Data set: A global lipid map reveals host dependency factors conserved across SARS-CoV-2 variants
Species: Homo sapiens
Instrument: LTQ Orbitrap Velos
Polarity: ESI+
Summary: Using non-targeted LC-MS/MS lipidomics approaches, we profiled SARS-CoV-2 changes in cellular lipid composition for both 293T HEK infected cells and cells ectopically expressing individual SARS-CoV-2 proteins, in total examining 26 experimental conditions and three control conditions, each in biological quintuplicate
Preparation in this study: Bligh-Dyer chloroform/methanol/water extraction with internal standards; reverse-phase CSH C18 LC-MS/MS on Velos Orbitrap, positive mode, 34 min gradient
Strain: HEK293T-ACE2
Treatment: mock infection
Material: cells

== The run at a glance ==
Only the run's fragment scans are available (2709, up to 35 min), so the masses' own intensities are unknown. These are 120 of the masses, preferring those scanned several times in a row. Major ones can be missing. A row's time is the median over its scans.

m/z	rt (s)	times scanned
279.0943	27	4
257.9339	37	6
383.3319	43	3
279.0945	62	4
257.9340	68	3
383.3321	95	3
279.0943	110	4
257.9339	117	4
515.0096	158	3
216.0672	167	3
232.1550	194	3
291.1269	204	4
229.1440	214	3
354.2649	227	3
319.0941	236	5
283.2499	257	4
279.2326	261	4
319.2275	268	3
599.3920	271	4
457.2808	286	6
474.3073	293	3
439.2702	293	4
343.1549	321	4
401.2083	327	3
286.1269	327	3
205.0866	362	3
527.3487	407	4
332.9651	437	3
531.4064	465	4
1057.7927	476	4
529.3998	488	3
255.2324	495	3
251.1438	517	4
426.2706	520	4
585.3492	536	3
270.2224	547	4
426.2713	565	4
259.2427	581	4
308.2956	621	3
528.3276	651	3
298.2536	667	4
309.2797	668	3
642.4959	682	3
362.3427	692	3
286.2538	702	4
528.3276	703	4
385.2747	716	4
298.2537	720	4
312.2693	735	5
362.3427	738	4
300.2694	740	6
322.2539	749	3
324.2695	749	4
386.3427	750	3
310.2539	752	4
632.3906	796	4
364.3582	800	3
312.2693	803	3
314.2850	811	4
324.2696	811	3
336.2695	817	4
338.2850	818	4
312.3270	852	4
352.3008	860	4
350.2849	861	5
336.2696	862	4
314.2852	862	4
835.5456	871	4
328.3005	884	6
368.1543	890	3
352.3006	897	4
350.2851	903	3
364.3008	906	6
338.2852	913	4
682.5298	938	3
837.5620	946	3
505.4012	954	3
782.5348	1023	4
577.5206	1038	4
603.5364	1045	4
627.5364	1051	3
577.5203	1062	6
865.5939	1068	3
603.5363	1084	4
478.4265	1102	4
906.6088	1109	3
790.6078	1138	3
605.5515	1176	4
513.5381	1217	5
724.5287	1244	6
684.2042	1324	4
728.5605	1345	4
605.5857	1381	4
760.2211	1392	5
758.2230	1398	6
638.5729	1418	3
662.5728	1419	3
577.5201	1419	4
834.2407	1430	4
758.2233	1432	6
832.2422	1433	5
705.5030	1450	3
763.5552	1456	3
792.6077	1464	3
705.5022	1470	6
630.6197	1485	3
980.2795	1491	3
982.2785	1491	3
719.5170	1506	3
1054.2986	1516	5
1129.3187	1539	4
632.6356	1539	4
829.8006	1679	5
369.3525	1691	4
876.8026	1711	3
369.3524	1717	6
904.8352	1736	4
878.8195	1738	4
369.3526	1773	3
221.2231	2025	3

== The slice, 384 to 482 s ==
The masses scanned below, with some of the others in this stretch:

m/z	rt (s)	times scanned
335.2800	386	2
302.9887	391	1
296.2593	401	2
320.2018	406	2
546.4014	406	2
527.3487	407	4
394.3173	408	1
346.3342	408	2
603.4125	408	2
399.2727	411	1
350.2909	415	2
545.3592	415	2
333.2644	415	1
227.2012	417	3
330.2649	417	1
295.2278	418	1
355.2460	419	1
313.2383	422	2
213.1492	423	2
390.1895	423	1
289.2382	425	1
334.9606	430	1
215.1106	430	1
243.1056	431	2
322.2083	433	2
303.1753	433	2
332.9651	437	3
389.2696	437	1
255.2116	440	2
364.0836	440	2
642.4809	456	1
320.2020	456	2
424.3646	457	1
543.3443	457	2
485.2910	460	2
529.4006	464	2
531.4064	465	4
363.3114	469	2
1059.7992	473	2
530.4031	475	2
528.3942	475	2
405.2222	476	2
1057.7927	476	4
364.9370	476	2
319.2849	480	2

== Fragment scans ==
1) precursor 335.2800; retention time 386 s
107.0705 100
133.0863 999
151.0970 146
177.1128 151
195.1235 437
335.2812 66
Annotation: [M+H]+ of C18H38O5; a weak lead is 2-[2-[2-(2-decoxyethoxy)ethoxy]ethoxy]ethanol, CCCCCCCCCCOCCOCCOCCOCCO or something close to it.
Fragment ions: 107.0705 C4H11O3+ | 151.0970 C6H15O4+ | 195.1235 C8H19O5+ | 335.2812 C18H39O5+ (precursor)

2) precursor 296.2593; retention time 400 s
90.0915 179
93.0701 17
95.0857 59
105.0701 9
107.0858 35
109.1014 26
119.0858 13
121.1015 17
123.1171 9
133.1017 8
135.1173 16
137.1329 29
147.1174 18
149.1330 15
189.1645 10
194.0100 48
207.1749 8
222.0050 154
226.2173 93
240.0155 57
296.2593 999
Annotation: Tentative composition C18H34NO2+.
Fragment ions: 90.0915 C4H12NO+ | 93.0701 C7H9+ | 95.0857 C7H11+ | 105.0701 C8H9+ | 107.0858 C8H11+ | 109.1014 C8H13+ | 119.0858 C9H11+ | 121.1015 C9H13+ | 123.1171 C9H15+ | 133.1017 C10H13+ | 135.1173 C10H15+ | 137.1329 C10H17+ | 147.1174 C11H15+ | 149.1330 C11H17+ | 207.1749 C14H23O+ loss of C4H11NO | 226.2173 C14H28NO+ loss of C4H6O | 296.2593 C18H34NO2+ (precursor)

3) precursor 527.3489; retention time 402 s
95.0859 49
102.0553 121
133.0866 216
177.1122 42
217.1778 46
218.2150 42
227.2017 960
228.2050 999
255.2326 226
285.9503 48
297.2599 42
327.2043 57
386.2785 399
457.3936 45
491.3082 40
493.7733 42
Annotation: By mass alone: 133.0866 C6H13O3+, 102.0553 C4H8NO2+. No formula scored well. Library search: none.

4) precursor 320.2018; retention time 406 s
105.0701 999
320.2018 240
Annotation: Tentative composition C22H26NO+.
Fragment ions: 105.0701 C8H9+ | 320.2018 C22H26NO+ (precursor)

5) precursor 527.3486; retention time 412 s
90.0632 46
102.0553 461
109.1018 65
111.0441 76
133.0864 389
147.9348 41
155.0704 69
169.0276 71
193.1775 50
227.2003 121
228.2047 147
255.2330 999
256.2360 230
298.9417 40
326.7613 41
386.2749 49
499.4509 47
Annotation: By mass alone: 133.0864 C6H13O3+, 111.0441 C6H7O2+, 109.1018 C8H13+, 102.0553 C4H8NO2+. No formula scored well. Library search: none.

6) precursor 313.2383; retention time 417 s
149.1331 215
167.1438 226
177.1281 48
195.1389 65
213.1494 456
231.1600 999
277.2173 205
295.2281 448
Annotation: Composition C18H33O4+; not identified further.
Fragment ions: 149.1331 C11H17+ | 167.1438 C11H19O+ | 195.1389 C12H19O2+ | 213.1494 C12H21O3+ | 231.1600 C12H23O4+ loss of C6H10 | 277.2173 C18H29O2+ loss of 2 H2O | 295.2281 C18H31O3+ loss of H2O

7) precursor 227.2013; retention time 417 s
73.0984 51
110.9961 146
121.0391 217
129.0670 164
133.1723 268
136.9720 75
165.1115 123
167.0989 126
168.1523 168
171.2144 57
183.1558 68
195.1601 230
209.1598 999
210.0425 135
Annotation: Composition C14H27O2+; not identified further. A better scan would help confirm this. Some main peaks are unassigned, so the spectrum may be mixed.

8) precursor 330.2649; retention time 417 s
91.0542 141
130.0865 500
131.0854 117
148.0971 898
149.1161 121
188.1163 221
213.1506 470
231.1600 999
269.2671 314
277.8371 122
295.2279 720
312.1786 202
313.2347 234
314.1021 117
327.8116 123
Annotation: Composition C18H36NO4+; not identified further.
Fragment ions: 91.0542 C7H7+ | 131.0854 C10H11+ | 231.1600 C12H23O4+ loss of C6H13N | 295.2279 C18H31O3+ loss of H2O + NH3

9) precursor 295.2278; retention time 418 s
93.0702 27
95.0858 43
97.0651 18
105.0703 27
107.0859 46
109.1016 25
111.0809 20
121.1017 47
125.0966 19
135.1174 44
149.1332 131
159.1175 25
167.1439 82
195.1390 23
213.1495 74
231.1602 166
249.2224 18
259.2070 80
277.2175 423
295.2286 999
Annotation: Composition C18H31O3+; not identified further.
Fragment ions: 93.0702 C7H9+ | 95.0858 C7H11+ | 97.0651 C6H9O+ | 105.0703 C8H9+ | 107.0859 C8H11+ | 109.1016 C8H13+ | 111.0809 C7H11O+ | 121.1017 C9H13+ | 125.0966 C8H13O+ | 135.1174 C10H15+ | 149.1332 C11H17+ | 159.1175 C12H15+ | 167.1439 C11H19O+ | 195.1390 C12H19O2+ | 213.1495 C12H21O3+ loss of C6H10 | 249.2224 C17H29O+ loss of CH2O2 | 259.2070 C18H27O+ loss of 2 H2O | 277.2175 C18H29O2+ loss of H2O | 295.2286 C18H31O3+ (precursor)

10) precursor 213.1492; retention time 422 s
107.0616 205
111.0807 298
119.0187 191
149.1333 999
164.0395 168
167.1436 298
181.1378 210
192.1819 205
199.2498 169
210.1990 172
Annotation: C12H21O3+; most likely C12H20O3 as [M+H]+. No structure assigned.
Fragment ions: 111.0807 C7H11O+ | 149.1333 C11H17+ loss of CH2O2 + H2O | 167.1436 C11H19O+ loss of CH2O2
Ranked candidates for C12H22O4 [M+H-H2O]+: Dodecanedioic acid, O=C(O)CCCCCCCCCCC(=O)O: 15% | something else: 85%

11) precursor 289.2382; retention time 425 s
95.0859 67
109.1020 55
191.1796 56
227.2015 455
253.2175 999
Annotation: C16H33O4+; most likely C16H32O4 as [M+H]+. No structure assigned.
Fragment ions: 95.0859 C7H11+ | 109.1020 C8H13+ | 191.1796 C14H23+ | 227.2015 C14H27O2+ loss of C2H6O2 | 253.2175 C16H29O2+ loss of 2 H2O

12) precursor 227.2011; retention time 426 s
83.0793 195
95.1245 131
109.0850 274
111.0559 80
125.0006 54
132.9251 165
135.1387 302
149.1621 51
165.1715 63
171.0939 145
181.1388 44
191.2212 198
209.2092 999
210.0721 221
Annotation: Composition C14H27O2+; not identified further. A better scan would help confirm this. Some main peaks are unassigned, so the spectrum may be mixed.

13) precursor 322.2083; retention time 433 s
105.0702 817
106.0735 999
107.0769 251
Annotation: Tentative composition C22H26NO+. What was isolated is the M+2 isotope of that ion.

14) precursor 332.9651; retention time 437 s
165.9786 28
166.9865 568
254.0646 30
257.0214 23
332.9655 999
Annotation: The ion at 166.9865 would be the monomer if this is a proton-bound dimer. Ranked ion formulas (unconfirmed): C10H6FN2O6S2+ 0.74. Top candidate: [M+H]+ of C10H5FN2O6S2. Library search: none.

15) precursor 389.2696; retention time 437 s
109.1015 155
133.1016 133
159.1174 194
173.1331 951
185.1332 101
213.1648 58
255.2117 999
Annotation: Composition C24H37O4+; not identified further.
Fragment ions: 109.1015 C8H13+ | 133.1016 C10H13+ | 159.1174 C12H15+ | 173.1331 C13H17+ | 185.1332 C14H17+ | 213.1648 C16H21+ | 255.2117 C19H27+

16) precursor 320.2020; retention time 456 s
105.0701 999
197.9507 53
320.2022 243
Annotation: Tentative composition C22H26NO+.
Fragment ions: 105.0701 C8H9+ | 320.2022 C22H26NO+ (precursor)

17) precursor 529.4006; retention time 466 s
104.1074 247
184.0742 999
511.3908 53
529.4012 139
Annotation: Ranked ion formulas (unconfirmed): C32H53N2O4+ 0.86. Under C32H53N2O4+: fragment formulas: 511.3908 C32H51N2O3+, 104.1074 C5H14NO+. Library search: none.

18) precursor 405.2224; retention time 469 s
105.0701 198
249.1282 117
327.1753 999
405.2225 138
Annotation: Tentative composition C30H29O+.
Fragment ions: 105.0701 C8H9+ | 249.1282 C18H17O+ | 327.1753 C24H23O+ loss of C6H6 | 405.2225 C30H29O+ (precursor)

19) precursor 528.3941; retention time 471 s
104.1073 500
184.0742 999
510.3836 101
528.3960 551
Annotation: Precursor loses H2O to 510.3836. By mass alone: 104.1073 C5H14NO+. No formula scored well. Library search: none.

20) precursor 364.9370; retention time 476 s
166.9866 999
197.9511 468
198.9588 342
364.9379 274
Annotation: Likely inorganic or metal-containing ion.

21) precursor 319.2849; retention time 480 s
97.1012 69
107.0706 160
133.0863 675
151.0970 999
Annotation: C18H39O4+; most likely C18H38O4 as [M+H]+. No structure assigned.
Fragment ions: 97.1012 C7H13+ | 107.0706 C4H11O3+ | 151.0970 C6H15O4+

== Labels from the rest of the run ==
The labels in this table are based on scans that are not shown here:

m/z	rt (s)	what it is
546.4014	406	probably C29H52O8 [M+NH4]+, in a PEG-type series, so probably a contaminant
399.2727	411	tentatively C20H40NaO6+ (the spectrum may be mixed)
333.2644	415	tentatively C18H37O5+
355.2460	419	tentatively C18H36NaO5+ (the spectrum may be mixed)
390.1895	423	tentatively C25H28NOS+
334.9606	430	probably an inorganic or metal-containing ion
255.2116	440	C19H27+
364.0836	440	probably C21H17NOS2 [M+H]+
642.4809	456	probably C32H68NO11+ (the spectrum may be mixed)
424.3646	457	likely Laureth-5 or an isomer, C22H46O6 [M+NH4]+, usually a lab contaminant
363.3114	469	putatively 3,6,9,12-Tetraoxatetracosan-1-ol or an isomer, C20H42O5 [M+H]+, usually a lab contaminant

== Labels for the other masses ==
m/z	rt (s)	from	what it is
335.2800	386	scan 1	tentatively 2-[2-[2-(2-decoxyethoxy)ethoxy]ethoxy]ethanol or an isomer, C18H38O5 [M+H]+, usually a lab contaminant
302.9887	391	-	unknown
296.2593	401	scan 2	tentatively C18H34NO2+
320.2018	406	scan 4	tentatively C22H26NO+
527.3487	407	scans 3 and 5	unknown
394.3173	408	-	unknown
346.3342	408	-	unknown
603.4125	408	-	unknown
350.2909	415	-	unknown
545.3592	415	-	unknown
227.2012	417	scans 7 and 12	probably C14H27O2+ (the spectrum may be mixed)
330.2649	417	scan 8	C18H36NO4+
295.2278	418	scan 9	C18H31O3+
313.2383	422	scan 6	C18H33O4+
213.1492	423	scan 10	probably C12H20O3 [M+H]+
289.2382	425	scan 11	probably C16H32O4 [M+H]+
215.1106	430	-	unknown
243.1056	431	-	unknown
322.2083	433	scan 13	perhaps an isotope peak of C22H26NO+
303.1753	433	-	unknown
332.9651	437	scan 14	unknown
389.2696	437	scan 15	C24H37O4+
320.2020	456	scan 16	tentatively C22H26NO+
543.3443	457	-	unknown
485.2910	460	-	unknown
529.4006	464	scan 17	unknown
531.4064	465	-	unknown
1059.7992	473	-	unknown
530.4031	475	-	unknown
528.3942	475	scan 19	unknown
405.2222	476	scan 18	tentatively C30H29O+
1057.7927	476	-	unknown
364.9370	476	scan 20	probably an inorganic or metal-containing ion
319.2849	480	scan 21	probably C18H38O4 [M+H]+